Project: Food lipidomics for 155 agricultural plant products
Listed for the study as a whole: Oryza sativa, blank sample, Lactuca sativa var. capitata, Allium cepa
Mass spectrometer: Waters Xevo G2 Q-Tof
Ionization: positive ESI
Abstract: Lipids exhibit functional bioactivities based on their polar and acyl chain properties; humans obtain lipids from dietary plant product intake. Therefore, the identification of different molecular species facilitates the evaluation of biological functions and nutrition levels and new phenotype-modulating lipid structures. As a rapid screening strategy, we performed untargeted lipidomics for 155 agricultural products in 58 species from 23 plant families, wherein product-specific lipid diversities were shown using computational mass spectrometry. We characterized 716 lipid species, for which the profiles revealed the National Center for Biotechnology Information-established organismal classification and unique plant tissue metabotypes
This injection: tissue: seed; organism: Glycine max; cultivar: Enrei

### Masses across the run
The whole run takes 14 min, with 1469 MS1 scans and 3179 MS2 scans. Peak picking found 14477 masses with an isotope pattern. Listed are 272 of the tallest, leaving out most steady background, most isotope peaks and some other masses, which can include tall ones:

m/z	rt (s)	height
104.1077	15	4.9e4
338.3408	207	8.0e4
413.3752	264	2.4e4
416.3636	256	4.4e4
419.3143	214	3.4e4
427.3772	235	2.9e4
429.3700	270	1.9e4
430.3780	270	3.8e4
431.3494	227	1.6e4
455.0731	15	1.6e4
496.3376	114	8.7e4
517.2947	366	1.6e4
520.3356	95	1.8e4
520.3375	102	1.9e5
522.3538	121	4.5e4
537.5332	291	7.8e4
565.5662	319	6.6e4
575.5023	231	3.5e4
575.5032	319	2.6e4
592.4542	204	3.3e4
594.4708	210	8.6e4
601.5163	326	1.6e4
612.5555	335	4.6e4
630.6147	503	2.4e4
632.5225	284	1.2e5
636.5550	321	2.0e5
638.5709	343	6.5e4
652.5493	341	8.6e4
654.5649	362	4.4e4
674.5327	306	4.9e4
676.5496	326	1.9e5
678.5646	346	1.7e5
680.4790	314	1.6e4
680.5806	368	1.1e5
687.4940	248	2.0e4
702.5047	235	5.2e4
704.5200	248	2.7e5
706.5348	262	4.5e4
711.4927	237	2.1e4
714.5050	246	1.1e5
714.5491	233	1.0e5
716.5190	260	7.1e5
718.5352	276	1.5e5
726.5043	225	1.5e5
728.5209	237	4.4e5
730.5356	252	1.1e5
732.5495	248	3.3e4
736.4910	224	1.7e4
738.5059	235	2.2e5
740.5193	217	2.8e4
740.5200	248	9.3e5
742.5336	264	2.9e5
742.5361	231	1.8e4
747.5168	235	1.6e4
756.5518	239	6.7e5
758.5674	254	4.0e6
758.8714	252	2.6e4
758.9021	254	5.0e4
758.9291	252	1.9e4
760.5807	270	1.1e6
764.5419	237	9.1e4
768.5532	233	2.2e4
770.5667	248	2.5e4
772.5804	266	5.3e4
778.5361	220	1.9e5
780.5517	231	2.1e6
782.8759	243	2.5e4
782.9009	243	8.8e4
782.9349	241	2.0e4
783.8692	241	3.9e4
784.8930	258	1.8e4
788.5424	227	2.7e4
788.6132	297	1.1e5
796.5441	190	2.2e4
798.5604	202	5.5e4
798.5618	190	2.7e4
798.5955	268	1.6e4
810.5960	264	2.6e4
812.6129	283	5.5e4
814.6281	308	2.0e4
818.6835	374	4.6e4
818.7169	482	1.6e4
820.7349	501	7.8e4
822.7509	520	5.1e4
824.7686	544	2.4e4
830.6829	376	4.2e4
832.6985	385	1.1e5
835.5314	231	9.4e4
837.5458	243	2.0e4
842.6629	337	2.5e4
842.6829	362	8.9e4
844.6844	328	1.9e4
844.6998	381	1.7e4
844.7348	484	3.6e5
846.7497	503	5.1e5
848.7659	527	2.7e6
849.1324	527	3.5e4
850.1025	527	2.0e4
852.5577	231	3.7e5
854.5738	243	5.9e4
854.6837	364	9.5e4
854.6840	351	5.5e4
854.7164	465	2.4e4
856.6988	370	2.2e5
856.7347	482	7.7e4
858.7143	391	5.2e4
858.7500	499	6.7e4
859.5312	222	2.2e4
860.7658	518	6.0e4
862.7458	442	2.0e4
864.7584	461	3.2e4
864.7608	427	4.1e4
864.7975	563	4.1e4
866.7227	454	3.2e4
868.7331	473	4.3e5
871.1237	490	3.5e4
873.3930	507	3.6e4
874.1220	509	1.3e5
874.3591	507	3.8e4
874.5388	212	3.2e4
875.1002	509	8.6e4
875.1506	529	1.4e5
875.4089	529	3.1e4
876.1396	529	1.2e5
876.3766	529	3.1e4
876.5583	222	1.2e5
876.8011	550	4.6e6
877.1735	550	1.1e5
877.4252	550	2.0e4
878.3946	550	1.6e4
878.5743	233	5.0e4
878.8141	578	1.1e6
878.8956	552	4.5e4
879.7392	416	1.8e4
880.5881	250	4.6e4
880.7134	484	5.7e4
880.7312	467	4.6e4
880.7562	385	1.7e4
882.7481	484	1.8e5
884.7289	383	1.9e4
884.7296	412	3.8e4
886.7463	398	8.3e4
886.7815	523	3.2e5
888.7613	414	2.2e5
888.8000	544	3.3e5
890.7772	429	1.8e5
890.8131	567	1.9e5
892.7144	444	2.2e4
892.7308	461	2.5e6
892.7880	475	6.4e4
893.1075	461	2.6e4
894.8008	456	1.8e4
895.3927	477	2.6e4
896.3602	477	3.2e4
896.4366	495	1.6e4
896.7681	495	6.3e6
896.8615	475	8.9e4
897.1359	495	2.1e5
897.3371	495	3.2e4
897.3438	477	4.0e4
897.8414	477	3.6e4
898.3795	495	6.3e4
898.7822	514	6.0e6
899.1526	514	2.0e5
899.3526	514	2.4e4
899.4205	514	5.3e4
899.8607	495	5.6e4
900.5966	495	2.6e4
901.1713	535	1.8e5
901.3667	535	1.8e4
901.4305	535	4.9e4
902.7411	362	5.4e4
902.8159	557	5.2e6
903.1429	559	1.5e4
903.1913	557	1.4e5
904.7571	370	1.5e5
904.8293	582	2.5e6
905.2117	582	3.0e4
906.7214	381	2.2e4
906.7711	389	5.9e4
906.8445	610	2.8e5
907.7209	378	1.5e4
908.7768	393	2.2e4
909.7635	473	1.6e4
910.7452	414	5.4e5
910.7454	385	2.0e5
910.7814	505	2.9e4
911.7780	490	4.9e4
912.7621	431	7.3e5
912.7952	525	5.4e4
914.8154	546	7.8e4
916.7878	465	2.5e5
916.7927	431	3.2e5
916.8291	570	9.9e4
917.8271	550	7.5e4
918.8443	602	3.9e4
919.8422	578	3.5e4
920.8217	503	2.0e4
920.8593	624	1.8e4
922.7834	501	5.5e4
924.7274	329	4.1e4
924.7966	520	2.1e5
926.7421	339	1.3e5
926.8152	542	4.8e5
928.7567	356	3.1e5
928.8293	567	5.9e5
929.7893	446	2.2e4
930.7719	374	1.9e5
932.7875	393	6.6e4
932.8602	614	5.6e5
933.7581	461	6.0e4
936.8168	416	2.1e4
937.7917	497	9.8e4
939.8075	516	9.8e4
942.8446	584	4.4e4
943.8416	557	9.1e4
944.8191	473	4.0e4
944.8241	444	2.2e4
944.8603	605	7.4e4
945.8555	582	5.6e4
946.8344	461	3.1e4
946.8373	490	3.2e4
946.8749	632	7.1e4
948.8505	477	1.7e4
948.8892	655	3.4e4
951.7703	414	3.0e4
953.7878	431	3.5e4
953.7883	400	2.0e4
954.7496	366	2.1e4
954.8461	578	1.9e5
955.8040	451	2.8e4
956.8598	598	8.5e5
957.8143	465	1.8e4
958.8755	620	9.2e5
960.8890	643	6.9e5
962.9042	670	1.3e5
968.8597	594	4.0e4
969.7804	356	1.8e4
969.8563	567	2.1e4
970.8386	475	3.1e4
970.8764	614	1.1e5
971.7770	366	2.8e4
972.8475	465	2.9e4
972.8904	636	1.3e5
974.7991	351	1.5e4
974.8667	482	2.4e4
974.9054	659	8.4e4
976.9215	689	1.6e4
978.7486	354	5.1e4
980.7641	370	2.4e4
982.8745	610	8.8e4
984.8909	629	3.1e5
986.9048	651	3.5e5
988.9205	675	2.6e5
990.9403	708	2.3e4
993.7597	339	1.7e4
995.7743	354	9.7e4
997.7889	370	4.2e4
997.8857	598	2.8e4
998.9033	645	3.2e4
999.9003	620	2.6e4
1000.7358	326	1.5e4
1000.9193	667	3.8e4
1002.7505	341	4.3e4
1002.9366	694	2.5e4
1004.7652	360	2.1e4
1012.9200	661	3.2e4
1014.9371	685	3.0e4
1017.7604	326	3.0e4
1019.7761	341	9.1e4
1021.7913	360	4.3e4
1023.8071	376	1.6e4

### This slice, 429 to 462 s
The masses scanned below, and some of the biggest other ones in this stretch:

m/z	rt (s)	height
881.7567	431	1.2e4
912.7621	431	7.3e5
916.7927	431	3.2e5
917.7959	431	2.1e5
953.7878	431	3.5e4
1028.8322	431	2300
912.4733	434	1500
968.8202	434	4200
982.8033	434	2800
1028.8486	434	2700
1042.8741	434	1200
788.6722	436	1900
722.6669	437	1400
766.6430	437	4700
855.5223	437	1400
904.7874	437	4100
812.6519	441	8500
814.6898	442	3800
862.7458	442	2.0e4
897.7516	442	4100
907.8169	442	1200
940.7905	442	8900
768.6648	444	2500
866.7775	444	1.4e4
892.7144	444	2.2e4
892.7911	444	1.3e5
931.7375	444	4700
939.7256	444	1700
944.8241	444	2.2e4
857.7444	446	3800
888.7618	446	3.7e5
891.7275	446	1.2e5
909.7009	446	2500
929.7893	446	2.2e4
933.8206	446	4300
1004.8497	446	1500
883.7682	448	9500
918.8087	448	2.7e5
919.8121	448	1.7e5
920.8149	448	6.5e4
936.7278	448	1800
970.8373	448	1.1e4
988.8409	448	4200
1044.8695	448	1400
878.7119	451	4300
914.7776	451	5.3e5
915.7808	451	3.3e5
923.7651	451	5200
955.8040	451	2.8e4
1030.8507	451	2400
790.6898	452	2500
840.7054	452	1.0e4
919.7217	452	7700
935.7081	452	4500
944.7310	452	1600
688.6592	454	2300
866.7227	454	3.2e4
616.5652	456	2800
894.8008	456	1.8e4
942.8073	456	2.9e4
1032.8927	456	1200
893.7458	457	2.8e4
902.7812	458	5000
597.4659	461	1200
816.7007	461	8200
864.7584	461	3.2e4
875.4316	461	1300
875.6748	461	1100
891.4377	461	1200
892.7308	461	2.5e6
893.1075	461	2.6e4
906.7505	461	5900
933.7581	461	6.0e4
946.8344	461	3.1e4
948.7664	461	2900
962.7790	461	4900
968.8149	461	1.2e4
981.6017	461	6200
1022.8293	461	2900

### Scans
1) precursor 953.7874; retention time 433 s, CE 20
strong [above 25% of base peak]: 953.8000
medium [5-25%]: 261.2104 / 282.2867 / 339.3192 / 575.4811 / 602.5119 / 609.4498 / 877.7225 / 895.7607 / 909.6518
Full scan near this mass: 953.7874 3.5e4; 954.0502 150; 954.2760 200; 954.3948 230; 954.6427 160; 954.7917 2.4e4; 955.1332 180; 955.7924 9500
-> The ion is C59H105N2O7+. Another ion of the same compound would help confirm this.
Assigned peaks:
261.2104: C17H27NO+•
877.7225: C57H97O6+ (C2H8N2O lost)
895.7607: C57H101NO6+•
953.8000: C59H105N2O7+ (precursor)

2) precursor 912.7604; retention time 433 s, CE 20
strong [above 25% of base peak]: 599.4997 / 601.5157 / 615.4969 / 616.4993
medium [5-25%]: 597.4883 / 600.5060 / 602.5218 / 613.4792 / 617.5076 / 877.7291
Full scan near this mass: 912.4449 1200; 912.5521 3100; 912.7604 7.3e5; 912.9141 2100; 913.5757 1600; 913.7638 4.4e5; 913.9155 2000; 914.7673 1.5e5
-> Ion formula probably C57H102NO7+.
Assigned peaks:
597.4883: C39H65O4+
599.4997: C39H67O4+
601.5157: C39H69O4+
613.4792: C39H65O5+
615.4969: C39H67O5+
877.7291: C57H97O6+ (H2O + NH3 lost)

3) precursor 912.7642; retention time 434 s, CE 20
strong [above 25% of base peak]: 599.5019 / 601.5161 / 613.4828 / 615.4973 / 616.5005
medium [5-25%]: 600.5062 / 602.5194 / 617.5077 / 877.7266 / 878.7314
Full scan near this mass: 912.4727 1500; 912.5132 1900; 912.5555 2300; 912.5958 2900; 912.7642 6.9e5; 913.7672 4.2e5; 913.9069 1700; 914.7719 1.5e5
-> Ion formula probably C57H102NO7+.
Assigned peaks:
599.5019: C39H67O4+
601.5161: C39H69O4+
613.4828: C39H65O5+
615.4973: C39H67O5+
877.7266: C57H97O6+ (H2O + NH3 lost)
878.7314: C57H98O6+•

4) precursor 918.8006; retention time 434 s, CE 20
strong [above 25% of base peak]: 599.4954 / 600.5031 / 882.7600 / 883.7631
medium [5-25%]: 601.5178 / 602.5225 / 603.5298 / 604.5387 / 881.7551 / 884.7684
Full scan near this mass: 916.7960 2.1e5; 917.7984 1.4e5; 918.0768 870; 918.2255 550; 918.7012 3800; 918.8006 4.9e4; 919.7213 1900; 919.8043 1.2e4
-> The ion is C57H106NO7+. Class: Glycerolipids. What was isolated is the M+2 isotope of that ion.

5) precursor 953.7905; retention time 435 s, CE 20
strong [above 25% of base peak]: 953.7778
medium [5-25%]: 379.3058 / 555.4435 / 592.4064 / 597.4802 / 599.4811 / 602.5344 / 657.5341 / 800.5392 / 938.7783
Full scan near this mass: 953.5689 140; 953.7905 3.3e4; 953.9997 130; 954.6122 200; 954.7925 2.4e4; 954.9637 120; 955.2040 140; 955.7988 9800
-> Ion formula probably C59H105N2O7+. Another ion of the same compound would help confirm this.
Assigned peaks:
379.3058: C20H43O6+
555.4435: C36H59O4+
592.4064: C33H56N2O7+•
597.4802: C34H65N2O6+
599.4811: C37H63N2O4+
602.5344: C35H72NO6+
657.5341: C41H71NO5+•

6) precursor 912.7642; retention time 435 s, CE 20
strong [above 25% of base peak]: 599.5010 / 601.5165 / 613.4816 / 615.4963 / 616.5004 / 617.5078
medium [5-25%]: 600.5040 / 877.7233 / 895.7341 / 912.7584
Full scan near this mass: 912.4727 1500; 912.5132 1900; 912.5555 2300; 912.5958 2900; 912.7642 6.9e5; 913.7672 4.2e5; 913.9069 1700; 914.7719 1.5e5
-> Ion formula probably C57H102NO7+.
Assigned peaks:
599.5010: C39H67O4+
601.5165: C39H69O4+
613.4816: C39H65O5+
615.4963: C39H67O5+
877.7233: C57H97O6+ (H2O + NH3 lost)
895.7341: C57H99O7+ (NH3 lost)
912.7584: C57H102NO7+ (precursor)

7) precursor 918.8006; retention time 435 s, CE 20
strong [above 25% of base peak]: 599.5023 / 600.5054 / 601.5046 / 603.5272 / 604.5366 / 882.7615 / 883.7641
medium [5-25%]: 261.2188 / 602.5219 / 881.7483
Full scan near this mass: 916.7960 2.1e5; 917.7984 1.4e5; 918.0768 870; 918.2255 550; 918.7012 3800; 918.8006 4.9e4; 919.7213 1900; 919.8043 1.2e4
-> The ion is C57H106NO7+. Class: Glycerolipids. What was isolated is the M+2 isotope of that ion.

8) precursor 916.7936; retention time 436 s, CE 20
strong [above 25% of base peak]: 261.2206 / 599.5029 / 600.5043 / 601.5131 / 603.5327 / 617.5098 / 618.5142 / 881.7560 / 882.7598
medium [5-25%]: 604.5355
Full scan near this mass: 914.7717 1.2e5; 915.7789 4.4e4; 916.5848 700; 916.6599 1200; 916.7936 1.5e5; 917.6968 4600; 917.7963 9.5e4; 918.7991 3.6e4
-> The ion is C57H106NO7+. Class: Glycerolipids. This scan alone may not settle the call.
Assigned peaks:
261.2206: C18H29O+
599.5029: C39H67O4+
603.5327: C39H71O4+
881.7560: C57H101O6+ (H2O + NH3 lost)
882.7598: C56H100NO6+

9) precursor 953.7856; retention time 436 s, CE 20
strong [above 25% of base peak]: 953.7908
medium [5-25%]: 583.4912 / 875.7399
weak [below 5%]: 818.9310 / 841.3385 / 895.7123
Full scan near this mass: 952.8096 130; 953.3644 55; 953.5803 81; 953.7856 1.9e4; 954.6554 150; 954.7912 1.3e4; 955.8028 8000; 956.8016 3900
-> Ion formula probably C59H105N2O7+. Another ion of the same compound would help confirm this.
Assigned peaks:
583.4912: C35H67O6+
875.7399: C53H99N2O7+ (C6H6 lost)
895.7123: C55H95N2O7+ (C4H10 lost)
953.7908: C59H105N2O7+ (precursor)

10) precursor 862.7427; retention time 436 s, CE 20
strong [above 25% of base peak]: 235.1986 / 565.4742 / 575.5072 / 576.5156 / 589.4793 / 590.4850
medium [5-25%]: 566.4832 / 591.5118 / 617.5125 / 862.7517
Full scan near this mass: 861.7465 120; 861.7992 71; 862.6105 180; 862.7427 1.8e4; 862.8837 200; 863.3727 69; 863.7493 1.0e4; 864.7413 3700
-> Ion formula probably C53H100NO7+.
Assigned peaks:
575.5072: C37H67O4+
589.4793: C37H65O5+
617.5125: C39H69O5+
862.7517: C53H100NO7+ (precursor)

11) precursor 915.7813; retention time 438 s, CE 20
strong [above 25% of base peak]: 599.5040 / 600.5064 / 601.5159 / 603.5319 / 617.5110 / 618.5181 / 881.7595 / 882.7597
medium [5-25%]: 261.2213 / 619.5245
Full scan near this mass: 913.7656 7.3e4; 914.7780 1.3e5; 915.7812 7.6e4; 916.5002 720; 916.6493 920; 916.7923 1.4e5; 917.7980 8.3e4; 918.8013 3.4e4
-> The ion is C57H104NO7+. What was isolated is the M+1 isotope of that ion.

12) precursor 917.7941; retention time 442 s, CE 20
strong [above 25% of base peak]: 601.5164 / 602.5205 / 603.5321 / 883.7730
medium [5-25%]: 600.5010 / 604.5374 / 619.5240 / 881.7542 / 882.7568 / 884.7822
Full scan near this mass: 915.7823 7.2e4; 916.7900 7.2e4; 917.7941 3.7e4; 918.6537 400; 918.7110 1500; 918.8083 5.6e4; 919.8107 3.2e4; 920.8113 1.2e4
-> Ion formula probably C57H106NO7+.

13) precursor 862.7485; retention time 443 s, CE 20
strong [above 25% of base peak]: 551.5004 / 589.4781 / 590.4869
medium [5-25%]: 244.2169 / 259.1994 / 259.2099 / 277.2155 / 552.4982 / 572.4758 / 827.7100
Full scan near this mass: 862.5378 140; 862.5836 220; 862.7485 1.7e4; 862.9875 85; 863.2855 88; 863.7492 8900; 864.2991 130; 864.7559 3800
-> Ion formula probably C53H100NO7+. This scan alone may not settle the call.

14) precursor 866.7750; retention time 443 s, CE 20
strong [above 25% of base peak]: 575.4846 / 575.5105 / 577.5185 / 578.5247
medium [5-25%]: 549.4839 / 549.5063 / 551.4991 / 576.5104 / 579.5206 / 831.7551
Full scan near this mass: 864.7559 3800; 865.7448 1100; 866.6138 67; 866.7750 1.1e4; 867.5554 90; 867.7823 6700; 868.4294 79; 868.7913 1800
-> Ion formula probably C53H104NO7+. Class: Glycerolipids.
Assigned peaks:
575.4846: C33H67O7+
576.5104: C37H68O4+•
577.5185: C37H69O4+

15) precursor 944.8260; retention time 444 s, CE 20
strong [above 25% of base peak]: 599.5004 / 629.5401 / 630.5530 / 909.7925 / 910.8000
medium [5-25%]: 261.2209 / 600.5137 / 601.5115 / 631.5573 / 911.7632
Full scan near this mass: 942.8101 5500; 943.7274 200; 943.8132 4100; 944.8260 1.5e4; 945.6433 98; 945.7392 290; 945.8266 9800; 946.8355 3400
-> The ion is C59H110NO7+. Class: Glycerolipids. This scan alone may not settle the call.
Assigned peaks:
261.2209: C18H29O+
599.5004: C39H67O4+
600.5137: C39H68O4+•
629.5401: C40H71NO4+•
631.5573: C40H73NO4+•
909.7925: C59H105O6+ (H2O + NH3 lost)
910.8000: C59H106O6+•

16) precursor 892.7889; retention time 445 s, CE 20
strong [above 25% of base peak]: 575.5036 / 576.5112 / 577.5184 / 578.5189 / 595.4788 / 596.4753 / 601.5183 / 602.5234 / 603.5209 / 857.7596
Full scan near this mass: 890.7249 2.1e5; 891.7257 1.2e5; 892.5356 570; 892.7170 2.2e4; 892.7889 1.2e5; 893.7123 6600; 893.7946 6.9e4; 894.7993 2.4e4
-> The ion is C55H106NO7+. Class: Glycerolipids.
Assigned peaks:
575.5036: C37H67O4+
576.5112: C37H68O4+•
577.5184: C37H69O4+
595.4788: C35H65NO6+•
603.5209: C35H71O7+
857.7596: C55H101O6+ (H2O + NH3 lost)

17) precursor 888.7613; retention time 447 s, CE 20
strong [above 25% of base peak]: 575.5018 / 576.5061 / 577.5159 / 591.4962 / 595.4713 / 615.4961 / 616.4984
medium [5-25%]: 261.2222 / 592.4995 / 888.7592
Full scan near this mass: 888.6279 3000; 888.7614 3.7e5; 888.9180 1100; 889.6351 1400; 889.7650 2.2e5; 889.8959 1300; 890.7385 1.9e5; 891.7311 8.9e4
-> Ion formula probably C55H102NO7+.
Assigned peaks:
261.2222: C18H29O+
575.5018: C37H67O4+
577.5159: C37H69O4+
591.4962: C37H67O5+
615.4961: C39H67O5+
888.7592: C55H102NO7+ (precursor)

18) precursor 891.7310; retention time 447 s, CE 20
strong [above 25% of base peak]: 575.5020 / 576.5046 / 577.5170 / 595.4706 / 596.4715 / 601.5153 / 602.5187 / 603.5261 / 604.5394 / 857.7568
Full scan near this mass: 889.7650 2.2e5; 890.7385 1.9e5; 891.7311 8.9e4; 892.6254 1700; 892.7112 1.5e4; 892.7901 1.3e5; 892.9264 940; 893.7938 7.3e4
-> Formula: undetermined. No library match.

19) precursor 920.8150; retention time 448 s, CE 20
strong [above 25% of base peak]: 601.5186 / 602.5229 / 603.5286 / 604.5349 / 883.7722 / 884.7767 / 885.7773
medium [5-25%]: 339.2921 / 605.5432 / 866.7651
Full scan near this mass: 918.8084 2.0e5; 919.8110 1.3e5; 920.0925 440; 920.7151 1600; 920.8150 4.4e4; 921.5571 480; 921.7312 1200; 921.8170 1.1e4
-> Ion formula probably C57H108NO7+. What was isolated is the M+2 isotope of that ion.

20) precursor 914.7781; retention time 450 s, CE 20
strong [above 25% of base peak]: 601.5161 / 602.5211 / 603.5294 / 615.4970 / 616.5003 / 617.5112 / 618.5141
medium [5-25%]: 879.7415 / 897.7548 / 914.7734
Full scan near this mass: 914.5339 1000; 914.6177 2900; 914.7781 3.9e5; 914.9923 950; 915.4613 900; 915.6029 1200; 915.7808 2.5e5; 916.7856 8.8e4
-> Ion formula probably C57H104NO7+.
Assigned peaks:
601.5161: C39H69O4+
615.4970: C39H67O5+
617.5112: C39H69O5+
879.7415: C57H99O6+ (H2O + NH3 lost)
897.7548: C57H101O7+ (NH3 lost)
914.7734: C57H104NO7+ (precursor)

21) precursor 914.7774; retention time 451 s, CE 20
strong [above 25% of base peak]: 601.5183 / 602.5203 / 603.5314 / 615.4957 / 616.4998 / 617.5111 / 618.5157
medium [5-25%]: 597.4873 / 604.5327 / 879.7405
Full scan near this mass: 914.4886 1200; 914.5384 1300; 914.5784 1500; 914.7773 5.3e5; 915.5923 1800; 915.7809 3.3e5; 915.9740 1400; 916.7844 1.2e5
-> Ion formula probably C57H104NO7+.
Assigned peaks:
597.4873: C39H65O4+
601.5183: C39H69O4+
603.5314: C39H71O4+
615.4957: C39H67O5+
617.5111: C39H69O5+
879.7405: C57H99O6+ (H2O + NH3 lost)

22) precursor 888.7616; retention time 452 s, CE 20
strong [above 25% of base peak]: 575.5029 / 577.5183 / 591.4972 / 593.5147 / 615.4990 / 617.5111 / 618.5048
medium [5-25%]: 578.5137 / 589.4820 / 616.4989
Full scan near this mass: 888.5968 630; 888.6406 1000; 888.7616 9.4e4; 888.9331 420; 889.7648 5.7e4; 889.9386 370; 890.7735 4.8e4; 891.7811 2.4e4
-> Ion formula probably C55H102NO7+.
Assigned peaks:
575.5029: C37H67O4+
577.5183: C37H69O4+
578.5137: C36H68NO4+
589.4820: C37H65O5+
591.4972: C37H67O5+
593.5147: C37H69O5+
615.4990: C39H67O5+
617.5111: C39H69O5+

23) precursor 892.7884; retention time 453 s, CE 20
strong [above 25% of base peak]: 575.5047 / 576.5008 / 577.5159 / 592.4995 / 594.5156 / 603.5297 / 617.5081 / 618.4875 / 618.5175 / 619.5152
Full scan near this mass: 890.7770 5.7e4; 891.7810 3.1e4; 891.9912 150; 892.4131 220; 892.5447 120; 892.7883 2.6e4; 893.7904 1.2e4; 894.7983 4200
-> Ion formula probably C55H106NO7+. This scan alone may not settle the call.

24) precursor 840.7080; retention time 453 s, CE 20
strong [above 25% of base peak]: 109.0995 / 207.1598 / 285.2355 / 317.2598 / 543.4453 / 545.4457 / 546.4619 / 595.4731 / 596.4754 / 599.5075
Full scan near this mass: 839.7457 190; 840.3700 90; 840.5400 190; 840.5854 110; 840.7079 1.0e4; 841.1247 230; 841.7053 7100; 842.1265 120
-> The ion is C53H94NO6+. This scan alone may not settle the call.

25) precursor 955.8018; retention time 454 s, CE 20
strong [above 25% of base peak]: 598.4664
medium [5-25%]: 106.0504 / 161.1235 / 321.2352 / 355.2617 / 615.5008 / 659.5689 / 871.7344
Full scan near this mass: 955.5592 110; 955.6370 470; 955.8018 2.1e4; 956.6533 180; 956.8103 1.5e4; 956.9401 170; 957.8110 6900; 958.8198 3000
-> Ion formula probably C59H107N2O7+. Another ion of the same compound would help confirm this.
Assigned peaks:
106.0504: C3H8NO3+
355.2617: C24H35O2+
598.4664: C34H64NO7+
615.5008: C39H67O5+

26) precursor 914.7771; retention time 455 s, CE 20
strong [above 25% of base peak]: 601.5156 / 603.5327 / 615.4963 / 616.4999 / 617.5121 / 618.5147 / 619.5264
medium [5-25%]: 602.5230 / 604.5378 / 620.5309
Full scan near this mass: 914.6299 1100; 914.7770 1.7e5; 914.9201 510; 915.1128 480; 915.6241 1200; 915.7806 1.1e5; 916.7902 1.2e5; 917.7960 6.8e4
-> Ion formula probably C57H104NO7+.
Assigned peaks:
601.5156: C39H69O4+
603.5327: C39H71O4+
615.4963: C39H67O5+
617.5121: C39H69O5+
619.5264: C39H71O5+

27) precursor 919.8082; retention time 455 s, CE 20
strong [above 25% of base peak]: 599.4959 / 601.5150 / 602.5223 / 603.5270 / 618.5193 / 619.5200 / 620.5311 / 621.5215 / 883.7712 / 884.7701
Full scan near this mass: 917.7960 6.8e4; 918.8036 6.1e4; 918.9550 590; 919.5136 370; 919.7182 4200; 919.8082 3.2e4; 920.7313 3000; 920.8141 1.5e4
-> The ion is C57H108NO7+. What was isolated is the M+1 isotope of that ion.

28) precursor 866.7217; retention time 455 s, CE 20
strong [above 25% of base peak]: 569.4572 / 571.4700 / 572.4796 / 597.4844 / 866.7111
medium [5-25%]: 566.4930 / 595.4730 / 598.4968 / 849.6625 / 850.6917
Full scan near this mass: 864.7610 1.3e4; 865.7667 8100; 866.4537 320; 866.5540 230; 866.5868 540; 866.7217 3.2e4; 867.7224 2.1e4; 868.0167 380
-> Lipid: TG 52:7 (C55H92O6, [M+NH4]+).
Assigned peaks:
566.4930: C38H64NO2+
569.4572: C37H61O4+
571.4700: C37H63O4+
572.4796: C37H64O4+•
595.4730: C39H63O4+
597.4844: C39H65O4+
598.4968: C39H66O4+•
850.6917: C54H92NO6+ (CH4 lost)

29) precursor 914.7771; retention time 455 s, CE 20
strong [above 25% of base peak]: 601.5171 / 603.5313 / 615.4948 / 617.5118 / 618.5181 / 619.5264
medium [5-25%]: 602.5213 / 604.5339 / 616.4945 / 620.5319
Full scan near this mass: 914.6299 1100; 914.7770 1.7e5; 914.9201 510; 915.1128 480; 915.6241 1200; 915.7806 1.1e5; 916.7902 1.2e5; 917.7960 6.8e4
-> Ion formula probably C57H104NO7+.
Assigned peaks:
601.5171: C39H69O4+
603.5313: C39H71O4+
615.4948: C39H67O5+
616.4945: C38H66NO5+
617.5118: C39H69O5+
619.5264: C39H71O5+

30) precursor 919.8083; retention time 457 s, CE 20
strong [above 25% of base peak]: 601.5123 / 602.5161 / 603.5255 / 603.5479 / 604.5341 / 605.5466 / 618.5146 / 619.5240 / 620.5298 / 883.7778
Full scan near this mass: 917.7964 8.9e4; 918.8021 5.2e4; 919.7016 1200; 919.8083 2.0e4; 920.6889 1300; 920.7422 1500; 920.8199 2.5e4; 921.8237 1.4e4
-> The ion is C57H108NO7+. What was isolated is the M+1 isotope of that ion.

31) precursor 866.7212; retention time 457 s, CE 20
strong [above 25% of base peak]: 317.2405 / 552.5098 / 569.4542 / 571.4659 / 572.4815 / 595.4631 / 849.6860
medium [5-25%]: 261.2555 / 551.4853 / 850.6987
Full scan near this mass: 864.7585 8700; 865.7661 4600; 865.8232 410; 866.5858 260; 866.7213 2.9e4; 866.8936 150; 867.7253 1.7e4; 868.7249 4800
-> The ion is C55H96NO6+.

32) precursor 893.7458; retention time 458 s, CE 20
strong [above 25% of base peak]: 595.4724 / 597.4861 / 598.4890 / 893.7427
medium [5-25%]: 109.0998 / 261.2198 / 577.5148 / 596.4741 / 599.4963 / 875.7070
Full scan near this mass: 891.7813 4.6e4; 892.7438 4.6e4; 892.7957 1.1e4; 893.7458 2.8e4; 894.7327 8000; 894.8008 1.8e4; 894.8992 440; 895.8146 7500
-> Ion formula probably C58H99O6+.

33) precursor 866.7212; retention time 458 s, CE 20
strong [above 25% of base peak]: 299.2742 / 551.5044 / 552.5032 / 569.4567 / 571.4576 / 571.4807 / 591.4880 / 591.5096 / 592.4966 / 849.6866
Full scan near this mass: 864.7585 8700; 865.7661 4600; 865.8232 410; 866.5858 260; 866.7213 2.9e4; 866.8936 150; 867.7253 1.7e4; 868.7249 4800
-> Ion formula probably C55H96NO6+. Class: Glycerolipids.
Assigned peaks:
299.2742: C22H35+
551.5044: C35H67O4+
569.4567: C37H61O4+
571.4576: C36H61NO4+•
591.4880: C36H65NO5+•
592.4966: C36H66NO5+

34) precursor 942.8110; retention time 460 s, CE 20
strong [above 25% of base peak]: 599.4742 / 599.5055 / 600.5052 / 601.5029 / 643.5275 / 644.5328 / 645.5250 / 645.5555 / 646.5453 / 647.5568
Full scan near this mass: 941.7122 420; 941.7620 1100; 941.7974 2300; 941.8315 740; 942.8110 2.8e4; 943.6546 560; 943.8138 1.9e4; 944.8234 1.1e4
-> Ion formula probably C57H109NNaO7+. Another ion of the same compound would help confirm this.
Assigned peaks:
601.5029: C35H69O7+
643.5275: C39H72NaO5+

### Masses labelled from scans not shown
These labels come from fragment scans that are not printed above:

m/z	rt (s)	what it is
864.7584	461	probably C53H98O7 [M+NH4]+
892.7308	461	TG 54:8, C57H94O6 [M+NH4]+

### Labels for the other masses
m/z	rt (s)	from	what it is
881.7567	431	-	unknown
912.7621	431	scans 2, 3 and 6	tentatively C57H102NO7+
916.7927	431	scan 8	probably C57H106NO7+
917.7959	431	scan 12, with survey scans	probably an isotope peak of 916.7927
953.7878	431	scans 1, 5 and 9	probably C59H105N2O7+
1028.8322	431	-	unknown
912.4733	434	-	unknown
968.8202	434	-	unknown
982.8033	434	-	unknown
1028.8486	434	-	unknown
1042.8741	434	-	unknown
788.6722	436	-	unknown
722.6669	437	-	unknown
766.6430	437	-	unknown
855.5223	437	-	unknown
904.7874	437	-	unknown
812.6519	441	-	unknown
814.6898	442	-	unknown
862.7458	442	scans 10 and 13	tentatively C53H100NO7+
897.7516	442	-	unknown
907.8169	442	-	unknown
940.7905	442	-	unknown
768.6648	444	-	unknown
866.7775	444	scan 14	tentatively C53H104NO7+
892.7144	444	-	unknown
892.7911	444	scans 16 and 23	C55H106NO7+
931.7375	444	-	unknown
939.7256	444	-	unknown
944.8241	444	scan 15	probably C59H110NO7+
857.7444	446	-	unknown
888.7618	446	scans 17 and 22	tentatively C55H102NO7+
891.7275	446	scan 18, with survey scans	probably an isotope peak of 890.7304
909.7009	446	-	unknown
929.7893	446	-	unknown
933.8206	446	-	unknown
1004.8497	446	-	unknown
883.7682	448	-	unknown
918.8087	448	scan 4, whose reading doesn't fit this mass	unknown
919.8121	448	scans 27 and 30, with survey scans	probably an isotope peak of 918.8087
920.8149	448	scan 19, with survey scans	probably an isotope peak of 918.8087
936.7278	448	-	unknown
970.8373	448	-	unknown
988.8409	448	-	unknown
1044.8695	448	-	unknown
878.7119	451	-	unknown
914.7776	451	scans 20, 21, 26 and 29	tentatively C57H104NO7+
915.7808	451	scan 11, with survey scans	probably an isotope peak of 914.7776
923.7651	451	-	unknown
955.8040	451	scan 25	tentatively C59H107N2O7+
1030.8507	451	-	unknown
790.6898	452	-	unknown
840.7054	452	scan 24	probably C53H94NO6+
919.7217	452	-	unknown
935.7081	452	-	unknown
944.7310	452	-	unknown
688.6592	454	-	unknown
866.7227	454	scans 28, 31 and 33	TG 52:7, C55H92O6 [M+NH4]+
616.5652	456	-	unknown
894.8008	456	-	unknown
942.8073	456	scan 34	tentatively C57H109NNaO7+
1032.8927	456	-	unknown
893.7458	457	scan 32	perhaps an isotope peak of C58H99O6+
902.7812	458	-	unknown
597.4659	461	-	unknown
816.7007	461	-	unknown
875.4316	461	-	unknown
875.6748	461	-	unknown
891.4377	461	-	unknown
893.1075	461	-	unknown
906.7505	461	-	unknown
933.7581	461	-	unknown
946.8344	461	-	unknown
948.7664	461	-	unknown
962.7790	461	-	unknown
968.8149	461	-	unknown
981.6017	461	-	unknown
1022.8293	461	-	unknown